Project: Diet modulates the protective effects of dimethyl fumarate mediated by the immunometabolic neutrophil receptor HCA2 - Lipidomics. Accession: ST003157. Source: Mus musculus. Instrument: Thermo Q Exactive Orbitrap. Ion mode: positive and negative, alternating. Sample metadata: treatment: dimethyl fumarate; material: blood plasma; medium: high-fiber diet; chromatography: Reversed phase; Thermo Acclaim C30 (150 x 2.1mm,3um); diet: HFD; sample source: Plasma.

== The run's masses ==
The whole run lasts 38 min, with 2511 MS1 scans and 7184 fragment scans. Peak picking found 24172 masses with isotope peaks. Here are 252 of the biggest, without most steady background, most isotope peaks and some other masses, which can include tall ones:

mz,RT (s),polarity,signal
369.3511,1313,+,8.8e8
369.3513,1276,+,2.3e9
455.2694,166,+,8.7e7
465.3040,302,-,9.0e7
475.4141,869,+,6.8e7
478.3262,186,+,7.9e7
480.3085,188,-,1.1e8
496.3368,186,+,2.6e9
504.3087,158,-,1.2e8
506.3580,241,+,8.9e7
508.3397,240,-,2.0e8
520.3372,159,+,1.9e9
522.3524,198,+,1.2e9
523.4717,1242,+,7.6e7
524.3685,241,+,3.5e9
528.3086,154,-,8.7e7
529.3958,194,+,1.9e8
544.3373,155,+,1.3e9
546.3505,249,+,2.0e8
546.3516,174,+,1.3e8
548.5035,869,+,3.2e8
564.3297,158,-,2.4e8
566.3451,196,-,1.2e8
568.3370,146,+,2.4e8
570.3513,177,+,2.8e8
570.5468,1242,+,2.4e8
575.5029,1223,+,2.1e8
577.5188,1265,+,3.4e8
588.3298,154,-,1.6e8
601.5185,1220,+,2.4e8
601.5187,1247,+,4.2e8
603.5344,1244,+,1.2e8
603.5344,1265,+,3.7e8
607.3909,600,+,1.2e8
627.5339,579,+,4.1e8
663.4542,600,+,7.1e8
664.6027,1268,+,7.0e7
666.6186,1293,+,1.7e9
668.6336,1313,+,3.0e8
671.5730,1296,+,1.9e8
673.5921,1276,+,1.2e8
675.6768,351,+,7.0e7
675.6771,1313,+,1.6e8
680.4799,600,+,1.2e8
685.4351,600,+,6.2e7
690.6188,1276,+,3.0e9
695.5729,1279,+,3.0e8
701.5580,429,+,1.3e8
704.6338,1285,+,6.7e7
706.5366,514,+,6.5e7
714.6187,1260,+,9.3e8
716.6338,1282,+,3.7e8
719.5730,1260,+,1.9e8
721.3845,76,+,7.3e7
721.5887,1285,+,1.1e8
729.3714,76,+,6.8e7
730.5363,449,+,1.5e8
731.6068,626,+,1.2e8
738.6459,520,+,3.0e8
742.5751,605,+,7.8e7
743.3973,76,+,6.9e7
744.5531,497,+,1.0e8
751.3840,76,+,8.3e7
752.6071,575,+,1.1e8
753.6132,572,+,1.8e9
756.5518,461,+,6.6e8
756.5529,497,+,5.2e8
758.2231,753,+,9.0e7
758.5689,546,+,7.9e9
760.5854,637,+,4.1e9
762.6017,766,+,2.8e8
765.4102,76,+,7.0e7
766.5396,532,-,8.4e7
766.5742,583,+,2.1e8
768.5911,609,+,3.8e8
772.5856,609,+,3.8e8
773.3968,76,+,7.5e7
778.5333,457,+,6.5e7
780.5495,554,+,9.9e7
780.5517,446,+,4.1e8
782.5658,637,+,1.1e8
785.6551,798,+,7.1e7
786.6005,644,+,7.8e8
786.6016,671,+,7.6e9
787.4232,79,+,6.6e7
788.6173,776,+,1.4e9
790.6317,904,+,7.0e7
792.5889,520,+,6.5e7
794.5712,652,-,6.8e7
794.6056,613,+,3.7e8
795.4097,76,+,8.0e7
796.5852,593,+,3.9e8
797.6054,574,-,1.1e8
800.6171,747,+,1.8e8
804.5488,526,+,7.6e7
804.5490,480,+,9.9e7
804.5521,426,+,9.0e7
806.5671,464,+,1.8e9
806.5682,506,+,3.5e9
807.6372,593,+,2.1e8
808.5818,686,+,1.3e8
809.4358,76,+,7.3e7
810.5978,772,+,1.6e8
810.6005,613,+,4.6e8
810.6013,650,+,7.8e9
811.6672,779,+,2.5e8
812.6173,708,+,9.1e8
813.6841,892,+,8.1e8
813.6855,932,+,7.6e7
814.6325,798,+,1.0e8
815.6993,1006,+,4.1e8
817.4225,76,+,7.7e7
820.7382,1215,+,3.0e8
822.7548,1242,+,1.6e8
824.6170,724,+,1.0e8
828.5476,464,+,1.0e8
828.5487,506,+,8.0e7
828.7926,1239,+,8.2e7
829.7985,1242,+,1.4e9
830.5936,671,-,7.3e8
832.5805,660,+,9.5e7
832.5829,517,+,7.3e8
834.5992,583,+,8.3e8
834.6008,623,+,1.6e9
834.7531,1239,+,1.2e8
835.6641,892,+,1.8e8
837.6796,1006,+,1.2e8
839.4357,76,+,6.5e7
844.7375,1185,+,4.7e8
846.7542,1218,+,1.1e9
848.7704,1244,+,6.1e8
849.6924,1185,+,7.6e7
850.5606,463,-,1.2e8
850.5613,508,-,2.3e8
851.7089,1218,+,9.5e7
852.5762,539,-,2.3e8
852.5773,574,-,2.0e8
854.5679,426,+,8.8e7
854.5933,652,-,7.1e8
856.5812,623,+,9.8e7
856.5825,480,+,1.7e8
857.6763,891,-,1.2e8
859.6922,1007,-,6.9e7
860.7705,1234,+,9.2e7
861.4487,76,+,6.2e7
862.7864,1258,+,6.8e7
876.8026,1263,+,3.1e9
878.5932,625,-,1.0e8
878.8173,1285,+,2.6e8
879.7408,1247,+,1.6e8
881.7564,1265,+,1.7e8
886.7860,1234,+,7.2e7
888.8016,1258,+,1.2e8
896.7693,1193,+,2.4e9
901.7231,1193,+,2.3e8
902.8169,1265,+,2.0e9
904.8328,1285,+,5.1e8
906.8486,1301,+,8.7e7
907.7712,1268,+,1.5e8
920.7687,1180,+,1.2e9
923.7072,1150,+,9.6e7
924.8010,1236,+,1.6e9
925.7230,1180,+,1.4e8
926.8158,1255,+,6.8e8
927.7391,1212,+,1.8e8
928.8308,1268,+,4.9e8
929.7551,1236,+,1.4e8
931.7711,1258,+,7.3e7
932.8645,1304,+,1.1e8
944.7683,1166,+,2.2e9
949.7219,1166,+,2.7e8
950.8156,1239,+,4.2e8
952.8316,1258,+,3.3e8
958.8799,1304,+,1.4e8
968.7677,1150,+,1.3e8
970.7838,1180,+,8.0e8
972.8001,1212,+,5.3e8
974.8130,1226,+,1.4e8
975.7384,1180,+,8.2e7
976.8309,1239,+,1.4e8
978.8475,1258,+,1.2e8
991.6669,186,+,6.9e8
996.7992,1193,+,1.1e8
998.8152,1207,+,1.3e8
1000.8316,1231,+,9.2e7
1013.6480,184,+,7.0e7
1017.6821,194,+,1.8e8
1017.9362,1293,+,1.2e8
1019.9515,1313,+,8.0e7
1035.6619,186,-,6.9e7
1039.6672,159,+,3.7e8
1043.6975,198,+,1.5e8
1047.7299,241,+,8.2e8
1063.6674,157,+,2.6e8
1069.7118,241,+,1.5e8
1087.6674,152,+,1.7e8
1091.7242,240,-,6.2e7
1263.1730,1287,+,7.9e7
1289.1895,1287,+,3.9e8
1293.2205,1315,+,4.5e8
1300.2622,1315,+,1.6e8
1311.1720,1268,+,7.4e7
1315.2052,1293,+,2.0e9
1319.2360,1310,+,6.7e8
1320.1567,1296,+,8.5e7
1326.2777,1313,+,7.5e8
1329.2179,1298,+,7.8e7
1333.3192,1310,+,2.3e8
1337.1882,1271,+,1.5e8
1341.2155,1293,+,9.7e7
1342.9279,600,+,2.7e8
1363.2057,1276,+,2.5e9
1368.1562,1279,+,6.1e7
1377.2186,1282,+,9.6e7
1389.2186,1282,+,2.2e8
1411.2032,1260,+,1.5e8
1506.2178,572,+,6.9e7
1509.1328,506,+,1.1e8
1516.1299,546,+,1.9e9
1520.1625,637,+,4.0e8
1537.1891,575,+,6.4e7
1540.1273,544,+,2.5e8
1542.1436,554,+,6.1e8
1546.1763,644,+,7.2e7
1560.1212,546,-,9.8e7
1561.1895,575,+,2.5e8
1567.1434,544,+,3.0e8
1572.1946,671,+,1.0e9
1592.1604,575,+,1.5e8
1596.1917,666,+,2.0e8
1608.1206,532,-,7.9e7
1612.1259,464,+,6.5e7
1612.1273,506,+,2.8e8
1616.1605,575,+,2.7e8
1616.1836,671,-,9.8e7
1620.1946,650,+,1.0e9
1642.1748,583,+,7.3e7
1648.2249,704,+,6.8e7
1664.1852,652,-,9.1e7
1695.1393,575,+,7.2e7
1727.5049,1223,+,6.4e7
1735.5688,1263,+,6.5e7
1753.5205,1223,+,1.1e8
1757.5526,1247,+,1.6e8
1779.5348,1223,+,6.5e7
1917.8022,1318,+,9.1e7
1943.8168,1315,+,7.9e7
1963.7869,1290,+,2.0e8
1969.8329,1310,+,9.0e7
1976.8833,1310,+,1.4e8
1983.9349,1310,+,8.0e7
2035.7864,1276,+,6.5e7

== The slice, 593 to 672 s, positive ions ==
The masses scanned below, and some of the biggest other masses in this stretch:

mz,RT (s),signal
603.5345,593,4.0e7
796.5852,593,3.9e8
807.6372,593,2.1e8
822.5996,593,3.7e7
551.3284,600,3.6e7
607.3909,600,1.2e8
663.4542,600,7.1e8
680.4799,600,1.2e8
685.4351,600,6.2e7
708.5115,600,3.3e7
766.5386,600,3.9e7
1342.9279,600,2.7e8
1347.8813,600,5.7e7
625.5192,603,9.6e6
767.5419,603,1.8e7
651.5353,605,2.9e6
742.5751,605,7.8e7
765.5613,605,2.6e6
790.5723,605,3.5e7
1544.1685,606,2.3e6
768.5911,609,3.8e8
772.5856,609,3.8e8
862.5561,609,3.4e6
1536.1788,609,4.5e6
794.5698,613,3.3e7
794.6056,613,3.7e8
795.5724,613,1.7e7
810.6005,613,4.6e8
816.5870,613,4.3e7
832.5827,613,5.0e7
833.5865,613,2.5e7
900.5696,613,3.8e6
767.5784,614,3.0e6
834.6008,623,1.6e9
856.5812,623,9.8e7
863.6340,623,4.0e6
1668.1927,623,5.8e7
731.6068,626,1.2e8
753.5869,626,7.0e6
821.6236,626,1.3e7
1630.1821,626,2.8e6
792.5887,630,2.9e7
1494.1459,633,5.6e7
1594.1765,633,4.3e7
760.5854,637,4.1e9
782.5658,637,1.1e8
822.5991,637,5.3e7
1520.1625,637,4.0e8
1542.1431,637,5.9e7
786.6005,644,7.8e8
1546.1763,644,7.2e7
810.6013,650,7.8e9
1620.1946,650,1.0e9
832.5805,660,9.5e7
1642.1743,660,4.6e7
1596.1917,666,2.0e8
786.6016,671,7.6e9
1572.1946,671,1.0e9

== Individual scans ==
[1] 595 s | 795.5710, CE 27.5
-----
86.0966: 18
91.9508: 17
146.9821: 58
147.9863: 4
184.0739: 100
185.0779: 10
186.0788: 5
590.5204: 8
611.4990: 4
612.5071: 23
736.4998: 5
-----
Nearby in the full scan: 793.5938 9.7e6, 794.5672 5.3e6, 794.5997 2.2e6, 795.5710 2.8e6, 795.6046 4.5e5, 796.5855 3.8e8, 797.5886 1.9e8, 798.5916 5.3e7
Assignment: Best ion formula, uncertain: C45H81NO8P+.

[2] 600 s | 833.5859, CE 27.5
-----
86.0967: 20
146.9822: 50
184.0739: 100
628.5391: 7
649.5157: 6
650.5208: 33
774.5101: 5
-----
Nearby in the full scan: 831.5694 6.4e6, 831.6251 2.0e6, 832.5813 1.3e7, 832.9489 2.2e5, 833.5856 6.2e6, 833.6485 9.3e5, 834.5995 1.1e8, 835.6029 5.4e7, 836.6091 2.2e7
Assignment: The ion is C46H84NNaO8P+. Confidence 0.95. Class: Glycerophospholipids. What was isolated is the M+1 isotope of that ion.

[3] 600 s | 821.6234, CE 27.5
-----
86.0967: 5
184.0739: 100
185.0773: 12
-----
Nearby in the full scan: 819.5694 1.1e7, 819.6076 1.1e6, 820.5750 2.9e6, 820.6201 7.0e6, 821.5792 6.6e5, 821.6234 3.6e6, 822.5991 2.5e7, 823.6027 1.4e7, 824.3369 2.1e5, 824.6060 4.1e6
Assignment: Likely the lipid PC O-40:6 (C48H86NO7P, [M+H]+). What was isolated is the M+1 isotope of that ion. Confidence 0.79.

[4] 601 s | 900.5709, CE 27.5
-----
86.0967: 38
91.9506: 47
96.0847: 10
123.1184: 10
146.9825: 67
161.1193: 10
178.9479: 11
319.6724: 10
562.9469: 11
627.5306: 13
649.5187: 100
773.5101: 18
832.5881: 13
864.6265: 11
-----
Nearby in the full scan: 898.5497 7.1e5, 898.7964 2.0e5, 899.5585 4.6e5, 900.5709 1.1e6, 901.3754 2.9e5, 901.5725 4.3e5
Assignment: By mass alone: 123.1184 C9H15+, 86.0967 C5H12N+.

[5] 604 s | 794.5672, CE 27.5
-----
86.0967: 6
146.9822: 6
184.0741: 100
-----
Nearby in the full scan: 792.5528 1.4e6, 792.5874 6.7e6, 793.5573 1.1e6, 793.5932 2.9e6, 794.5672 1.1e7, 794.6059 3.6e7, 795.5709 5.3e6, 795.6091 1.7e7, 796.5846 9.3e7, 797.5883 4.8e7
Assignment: Best ion formula, uncertain: C45H81NO8P+. The spectrum may be mixed.
Peak assignments: 86.0967: C5H12N+; 184.0741: C5H15NO4P+

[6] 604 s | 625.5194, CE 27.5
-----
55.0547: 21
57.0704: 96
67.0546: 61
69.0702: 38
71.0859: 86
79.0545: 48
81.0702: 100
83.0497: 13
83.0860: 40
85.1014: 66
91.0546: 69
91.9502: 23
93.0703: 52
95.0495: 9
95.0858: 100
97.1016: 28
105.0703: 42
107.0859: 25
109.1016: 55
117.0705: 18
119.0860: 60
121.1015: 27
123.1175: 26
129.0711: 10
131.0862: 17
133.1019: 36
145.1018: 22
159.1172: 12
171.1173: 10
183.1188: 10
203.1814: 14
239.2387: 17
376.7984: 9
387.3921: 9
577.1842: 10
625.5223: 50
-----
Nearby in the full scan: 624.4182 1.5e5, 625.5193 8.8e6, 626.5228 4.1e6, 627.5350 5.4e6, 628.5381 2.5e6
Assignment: Ion C41H69O4+, likely [M+H-H2O]+ of C41H70O5; structure open. Confidence 0.88. Class: Glycerolipids.
Peak assignments: 55.0547: C4H7+; 57.0704: C4H9+; 67.0546: C5H7+; 69.0702: C5H9+; 71.0859: C5H11+; 79.0545: C6H7+; 81.0702: C6H9+; 83.0497: C5H7O+; 83.0860: C6H11+; 85.1014: C6H13+; 91.0546: C7H7+; 93.0703: C7H9+; 95.0495: C6H7O+; 95.0858: C7H11+; 97.1016: C7H13+; 105.0703: C8H9+; 107.0859: C8H11+; 109.1016: C8H13+; 117.0705: C9H9+; 119.0860: C9H11+; 121.1015: C9H13+; 123.1175: C9H15+; 129.0711: C10H9+; 131.0862: C10H11+; 133.1019: C10H13+; 145.1018: C11H13+; 159.1172: C12H15+; 171.1173: C13H15+; 183.1188: C14H15+; 203.1814: C15H23+; 239.2387: C16H31O+; 625.5223: C41H69O4+ (precursor)

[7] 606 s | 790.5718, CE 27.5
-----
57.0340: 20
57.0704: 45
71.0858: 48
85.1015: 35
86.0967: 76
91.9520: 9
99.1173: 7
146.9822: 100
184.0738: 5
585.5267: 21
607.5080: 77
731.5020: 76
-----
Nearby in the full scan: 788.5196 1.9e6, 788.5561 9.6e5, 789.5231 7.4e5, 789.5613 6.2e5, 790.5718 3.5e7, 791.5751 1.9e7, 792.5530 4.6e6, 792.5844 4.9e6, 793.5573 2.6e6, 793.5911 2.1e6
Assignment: Ion C44H82NNaO7P+, likely [M+Na]+ of C44H82NO7P; structure open. Confidence 0.77. Class: Glycerophospholipids.
Peak assignments: 57.0340: C3H5O+; 57.0704: C4H9+; 71.0858: C5H11+; 85.1015: C6H13+; 86.0967: C5H12N+; 99.1173: C7H15+; 146.9822: C2H5NaO4P+; 731.5020: C41H73NaO7P+ loss of C3H9N

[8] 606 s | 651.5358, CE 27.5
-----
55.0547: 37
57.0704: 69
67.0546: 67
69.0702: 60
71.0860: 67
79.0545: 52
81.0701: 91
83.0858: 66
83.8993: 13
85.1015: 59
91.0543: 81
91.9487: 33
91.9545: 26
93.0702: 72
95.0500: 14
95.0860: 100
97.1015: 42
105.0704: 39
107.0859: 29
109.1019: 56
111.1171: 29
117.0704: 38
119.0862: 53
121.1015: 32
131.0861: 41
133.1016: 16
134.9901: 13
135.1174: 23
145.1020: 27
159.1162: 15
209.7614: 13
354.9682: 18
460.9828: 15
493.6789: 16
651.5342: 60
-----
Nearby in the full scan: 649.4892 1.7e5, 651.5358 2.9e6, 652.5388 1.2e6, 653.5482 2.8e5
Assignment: Best ion formula, uncertain: C43H71O4+.
Peak assignments: 55.0547: C4H7+; 57.0704: C4H9+; 67.0546: C5H7+; 69.0702: C5H9+; 71.0860: C5H11+; 79.0545: C6H7+; 81.0701: C6H9+; 83.0858: C6H11+; 85.1015: C6H13+; 91.0543: C7H7+; 93.0702: C7H9+; 95.0500: C6H7O+; 95.0860: C7H11+; 97.1015: C7H13+; 105.0704: C8H9+; 107.0859: C8H11+; 109.1019: C8H13+; 111.1171: C8H15+; 117.0704: C9H9+; 119.0862: C9H11+; 121.1015: C9H13+; 131.0861: C10H11+; 133.1016: C10H13+; 135.1174: C10H15+; 145.1020: C11H13+; 159.1162: C12H15+; 651.5342: C43H71O4+ (precursor)

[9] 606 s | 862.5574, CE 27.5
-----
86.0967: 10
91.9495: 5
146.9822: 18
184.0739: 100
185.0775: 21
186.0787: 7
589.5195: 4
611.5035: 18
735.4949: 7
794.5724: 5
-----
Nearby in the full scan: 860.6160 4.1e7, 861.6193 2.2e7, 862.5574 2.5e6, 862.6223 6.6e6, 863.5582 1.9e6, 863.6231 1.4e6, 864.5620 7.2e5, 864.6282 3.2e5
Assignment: Best ion formula, uncertain: C46H82NNaO10P+. This ion alone may not settle the call. Confidence 0.74. The spectrum may be mixed.
Peak assignments: 86.0967: C5H12N+; 146.9822: C2H5NaO4P+

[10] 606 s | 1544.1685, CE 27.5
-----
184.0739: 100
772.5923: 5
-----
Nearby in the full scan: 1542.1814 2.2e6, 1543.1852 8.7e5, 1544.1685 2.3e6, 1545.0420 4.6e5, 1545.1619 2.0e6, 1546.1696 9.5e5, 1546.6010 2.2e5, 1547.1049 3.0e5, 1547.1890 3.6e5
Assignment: Best ion formula, uncertain: C86H165N2O16P2+.
Peak assignments: 184.0739: C5H15NO4P+

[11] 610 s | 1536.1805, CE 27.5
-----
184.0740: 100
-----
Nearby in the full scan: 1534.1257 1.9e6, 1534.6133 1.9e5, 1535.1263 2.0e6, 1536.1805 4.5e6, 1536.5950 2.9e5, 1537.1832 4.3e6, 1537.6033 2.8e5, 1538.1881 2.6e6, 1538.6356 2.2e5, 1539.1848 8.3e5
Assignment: Likely the lipid PC O-36:4 (C44H82NO7P, [2M+H]+). This ion alone may not settle the call. Confidence 0.74.
Peak assignments: 184.0740: C5H15NO4P+

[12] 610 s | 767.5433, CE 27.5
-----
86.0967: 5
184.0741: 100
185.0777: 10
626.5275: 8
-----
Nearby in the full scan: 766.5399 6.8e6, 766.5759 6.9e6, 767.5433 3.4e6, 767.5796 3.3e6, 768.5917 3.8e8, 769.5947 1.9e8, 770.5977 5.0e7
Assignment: The ion is C43H77NO8P+. Confidence 0.96. Class: Glycerophospholipids. What was isolated is the M+1 isotope of that ion. The spectrum may be mixed.

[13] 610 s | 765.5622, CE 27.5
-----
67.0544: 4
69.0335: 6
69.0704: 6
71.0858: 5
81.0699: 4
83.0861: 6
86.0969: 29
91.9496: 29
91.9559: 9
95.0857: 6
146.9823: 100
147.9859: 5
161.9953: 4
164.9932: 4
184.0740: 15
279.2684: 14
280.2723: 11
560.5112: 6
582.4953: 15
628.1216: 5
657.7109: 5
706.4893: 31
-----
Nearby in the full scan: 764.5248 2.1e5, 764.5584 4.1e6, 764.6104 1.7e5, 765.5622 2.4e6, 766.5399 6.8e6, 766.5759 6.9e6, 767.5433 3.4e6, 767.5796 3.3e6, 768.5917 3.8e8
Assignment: Likely the lipid PC O-34:3 (C42H80NO7P, [M+Na]+). What was isolated is the M+1 isotope of that ion. Confidence 0.85.

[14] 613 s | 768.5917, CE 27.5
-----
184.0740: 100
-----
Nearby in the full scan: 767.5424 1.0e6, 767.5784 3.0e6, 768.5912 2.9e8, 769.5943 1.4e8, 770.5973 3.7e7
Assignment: Elutes with scan 11, and together they fit one molecule, C44H82NO7P, as [2M+H]+ there and [M+H]+ here. Lipid: PC O-36:4 (C44H82NO7P, [M+H]+). Sum composition; the individual chains are not resolved.
Peak assignments: 184.0740: C5H15NO4P+

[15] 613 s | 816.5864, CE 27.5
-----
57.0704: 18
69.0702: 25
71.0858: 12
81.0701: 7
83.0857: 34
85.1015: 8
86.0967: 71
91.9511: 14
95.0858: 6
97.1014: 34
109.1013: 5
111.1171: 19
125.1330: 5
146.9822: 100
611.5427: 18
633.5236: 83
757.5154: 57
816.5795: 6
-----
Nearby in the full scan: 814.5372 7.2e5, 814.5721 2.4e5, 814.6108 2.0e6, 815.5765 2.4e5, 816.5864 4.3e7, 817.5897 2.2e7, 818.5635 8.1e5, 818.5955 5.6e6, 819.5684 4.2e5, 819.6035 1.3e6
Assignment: Likely the lipid PC O-38:5 (C46H84NO7P, [M+Na]+). This ion alone may not settle the call. Confidence 0.90.
Peak assignments: 57.0704: C4H9+; 69.0702: C5H9+; 71.0858: C5H11+; 81.0701: C6H9+; 83.0857: C6H11+; 85.1015: C6H13+; 86.0967: C5H12N+; 95.0858: C7H11+; 97.1014: C7H13+; 109.1013: C8H13+; 111.1171: C8H15+; 125.1330: C9H17+; 146.9822: C2H5NaO4P+; 757.5154: C43H75NaO7P+ loss of C3H9N

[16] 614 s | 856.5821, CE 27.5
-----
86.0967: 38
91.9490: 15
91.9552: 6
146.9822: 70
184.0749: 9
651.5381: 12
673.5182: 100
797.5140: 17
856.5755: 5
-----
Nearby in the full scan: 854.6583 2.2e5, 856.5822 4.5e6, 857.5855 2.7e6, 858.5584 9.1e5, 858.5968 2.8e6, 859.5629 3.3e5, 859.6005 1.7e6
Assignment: Ion C48H84NNaO8P+, likely [M+Na]+ of C48H84NO8P; structure open. Confidence 0.87. Class: Glycerophospholipids.
Peak assignments: 86.0967: C5H12N+; 146.9822: C2H5NaO4P+; 797.5140: C45H75NaO8P+ loss of C3H9N; 856.5755: C48H84NNaO8P+ (precursor)

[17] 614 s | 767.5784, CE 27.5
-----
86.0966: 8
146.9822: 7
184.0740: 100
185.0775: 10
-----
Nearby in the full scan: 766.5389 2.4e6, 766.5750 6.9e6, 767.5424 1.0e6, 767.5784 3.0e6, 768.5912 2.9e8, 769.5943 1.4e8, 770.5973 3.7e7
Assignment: The ion is C44H81NO7P+. Confidence 0.98. Class: Glycerophospholipids. What was isolated is the M+1 isotope of that ion.

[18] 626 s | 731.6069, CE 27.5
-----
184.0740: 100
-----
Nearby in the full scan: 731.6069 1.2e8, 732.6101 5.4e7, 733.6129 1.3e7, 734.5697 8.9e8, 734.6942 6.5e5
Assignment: [M+H]+ of SM 36:1;O2, C41H83N2O6P (rule-based lipid annotation). Only the total of carbons and double bonds is known.
Peak assignments: 184.0740: C5H15NO4P+

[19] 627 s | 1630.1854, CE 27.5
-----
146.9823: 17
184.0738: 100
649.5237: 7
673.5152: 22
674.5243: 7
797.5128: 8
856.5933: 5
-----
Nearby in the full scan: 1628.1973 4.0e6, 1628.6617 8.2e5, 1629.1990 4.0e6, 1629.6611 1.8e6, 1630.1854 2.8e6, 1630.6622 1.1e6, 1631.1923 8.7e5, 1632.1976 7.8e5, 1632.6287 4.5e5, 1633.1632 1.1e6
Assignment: Tentatively the lipid PC O-36:2;O2 (C44H86NO9P, [2M+Na]+). This ion alone may not settle the call. Confidence 0.59.
Peak assignments: 146.9823: C2H5NaO4P+

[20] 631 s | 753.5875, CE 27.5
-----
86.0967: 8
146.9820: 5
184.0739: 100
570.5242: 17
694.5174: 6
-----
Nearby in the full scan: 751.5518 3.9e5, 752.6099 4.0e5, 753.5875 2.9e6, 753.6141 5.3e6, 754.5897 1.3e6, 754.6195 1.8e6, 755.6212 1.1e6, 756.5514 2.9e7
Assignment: Comes out with scan 18, and the two masses fit one molecule, C41H83N2O6P, as [M+H]+ there and [M+Na]+ here. That would make the ion C41H83N2NaO6P+.
Peak assignments: 86.0967: C5H12N+; 146.9820: C2H5NaO4P+; 694.5174: C38H74NNaO6P+ loss of C3H9N

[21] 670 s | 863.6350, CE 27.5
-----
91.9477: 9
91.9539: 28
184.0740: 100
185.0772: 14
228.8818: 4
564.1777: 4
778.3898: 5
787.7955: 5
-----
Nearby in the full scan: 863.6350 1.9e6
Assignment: Likely the lipid PC 42:6 (C50H88NO8P, [M+H]+). What was isolated is the M+1 isotope of that ion. Confidence 0.74.

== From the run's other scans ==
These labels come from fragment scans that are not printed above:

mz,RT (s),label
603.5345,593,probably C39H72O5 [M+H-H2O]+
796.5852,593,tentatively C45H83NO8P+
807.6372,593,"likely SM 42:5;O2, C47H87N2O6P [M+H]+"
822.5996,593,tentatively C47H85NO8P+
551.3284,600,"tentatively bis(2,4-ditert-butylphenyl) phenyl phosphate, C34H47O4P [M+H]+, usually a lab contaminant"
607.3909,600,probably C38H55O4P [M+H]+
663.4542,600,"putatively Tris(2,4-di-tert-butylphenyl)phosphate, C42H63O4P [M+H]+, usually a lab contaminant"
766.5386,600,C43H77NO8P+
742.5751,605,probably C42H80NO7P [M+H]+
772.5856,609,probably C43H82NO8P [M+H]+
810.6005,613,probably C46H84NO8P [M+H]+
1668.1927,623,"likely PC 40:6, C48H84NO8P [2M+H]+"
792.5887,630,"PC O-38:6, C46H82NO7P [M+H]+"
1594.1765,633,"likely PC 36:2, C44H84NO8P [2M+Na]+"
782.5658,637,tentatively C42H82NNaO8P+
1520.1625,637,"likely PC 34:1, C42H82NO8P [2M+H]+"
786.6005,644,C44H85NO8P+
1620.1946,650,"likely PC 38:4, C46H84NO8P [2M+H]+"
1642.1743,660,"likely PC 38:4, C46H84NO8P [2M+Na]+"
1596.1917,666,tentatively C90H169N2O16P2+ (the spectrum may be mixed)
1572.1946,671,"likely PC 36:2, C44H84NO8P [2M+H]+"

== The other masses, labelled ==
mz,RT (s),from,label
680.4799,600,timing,"probably [M+NH4]+ of the molecule that gives 663.4542 (putatively Tris(2,4-di-tert-butylphenyl)phosphate), usually a lab contaminant"
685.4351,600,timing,"probably [M+Na]+ of the molecule that gives 663.4542 (putatively Tris(2,4-di-tert-butylphenyl)phosphate), usually a lab contaminant"
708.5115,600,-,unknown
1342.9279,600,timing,"probably [2M+NH4]+ of the molecule that gives 663.4542 (putatively Tris(2,4-di-tert-butylphenyl)phosphate), usually a lab contaminant"
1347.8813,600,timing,"probably [2M+Na]+ of the molecule that gives 663.4542 (putatively Tris(2,4-di-tert-butylphenyl)phosphate), usually a lab contaminant"
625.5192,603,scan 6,probably C41H70O5 [M+H-H2O]+
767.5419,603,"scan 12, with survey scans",probably an isotope peak of 766.5386
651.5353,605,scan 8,tentatively C43H71O4+
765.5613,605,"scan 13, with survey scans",probably an isotope peak of 764.5577
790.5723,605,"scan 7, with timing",probably [M+Na]+ of the molecule that gives 768.5911 (PC O-36:4)
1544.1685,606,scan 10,tentatively C86H165N2O16P2+
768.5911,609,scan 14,"PC O-36:4, C44H82NO7P [M+H]+"
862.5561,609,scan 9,tentatively C46H82NNaO10P+ (the spectrum may be mixed)
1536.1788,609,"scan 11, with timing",probably [2M+H]+ of the molecule that gives 768.5911 (PC O-36:4)
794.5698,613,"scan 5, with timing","tentatively C45H81NO8P+ (the spectrum may be mixed), though it may just be [M+Na]+ of the molecule that gives 772.5856 (C43H82NO8P)"
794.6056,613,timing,probably [M+H]+ of the molecule that gives 816.5870 (likely PC O-38:5)
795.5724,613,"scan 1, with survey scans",probably an isotope peak of 794.5698
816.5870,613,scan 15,"likely PC O-38:5, C46H84NO7P [M+Na]+"
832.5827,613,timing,probably [M+Na]+ of the molecule that gives 810.6005 (C46H84NO8P)
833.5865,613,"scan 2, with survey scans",probably an isotope peak of 832.5827
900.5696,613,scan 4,unknown
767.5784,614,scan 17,perhaps an isotope peak of C44H81NO7P+
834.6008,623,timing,probably [M+H]+ of the molecule that gives 1668.1927 (likely PC 40:6)
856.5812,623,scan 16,probably C48H84NO8P [M+Na]+
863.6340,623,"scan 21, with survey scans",probably an isotope peak of 862.6282
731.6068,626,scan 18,"SM 36:1;O2, C41H83N2O6P [M+H]+"
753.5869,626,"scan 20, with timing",probably [M+Na]+ of the molecule that gives 731.6068 (SM 36:1;O2)
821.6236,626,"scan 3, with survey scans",probably an isotope peak of 820.6209
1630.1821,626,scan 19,"tentatively PC O-36:2;O2, C44H86NO9P [2M+Na]+"
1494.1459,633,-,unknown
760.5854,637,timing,probably [M+H]+ of the molecule that gives 1520.1625 (likely PC 34:1)
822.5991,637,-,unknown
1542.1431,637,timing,probably [2M+Na]+ of the molecule that gives 1520.1625 (likely PC 34:1)
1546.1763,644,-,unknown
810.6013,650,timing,probably [M+H]+ of the molecule that gives 1620.1946 (likely PC 38:4)
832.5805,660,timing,probably [M+Na]+ of the molecule that gives 1642.1743 (likely PC 38:4)
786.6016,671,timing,probably [M+H]+ of the molecule that gives 1572.1946 (likely PC 36:2)

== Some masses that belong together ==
- At 600 s, 5 masses probably come from one molecule, putatively Tris(2,4-di-tert-butylphenyl)phosphate (C42H63O4P), usually a lab contaminant: 663.4542 [M+H]+, 685.4351 [M+Na]+, 680.4799 [M+NH4]+, 1347.8813 [2M+Na]+ and 1342.9279 [2M+NH4]+.
- At 609 s, 3 masses probably come from one molecule, PC O-36:4 (C44H82NO7P): 768.5911 [M+H]+, 790.5723 [M+Na]+ and 1536.1788 [2M+H]+.
- At 613 s, 2 masses probably come from one molecule, likely PC O-38:5 (C46H84NO7P): 816.5870 [M+Na]+ and 794.6056 [M+H]+.
- At 613 s, 2 masses probably come from one molecule, C46H84NO8P: 810.6005 [M+H]+ and 832.5827 [M+Na]+.
- At 623 s, 2 masses probably come from one molecule, likely PC 40:6 (C48H84NO8P): 1668.1927 [2M+H]+ and 834.6008 [M+H]+.
- At 626 s, 2 masses probably come from one molecule, SM 36:1;O2 (C41H83N2O6P): 731.6068 [M+H]+ and 753.5869 [M+Na]+.
- At 637 s, 3 masses probably come from one molecule, likely PC 34:1 (C42H82NO8P): 1520.1625 [2M+H]+, 760.5854 [M+H]+ and 1542.1431 [2M+Na]+.
- At 650 s, 2 masses probably come from one molecule, likely PC 38:4 (C46H84NO8P): 1620.1946 [2M+H]+ and 810.6013 [M+H]+.
- At 660 s, 2 masses probably come from one molecule, likely PC 38:4 (C46H84NO8P): 1642.1743 [2M+Na]+ and 832.5805 [M+Na]+.
- At 671 s, 2 masses probably come from one molecule, likely PC 36:2 (C44H84NO8P): 1572.1946 [2M+H]+ and 786.6016 [M+H]+.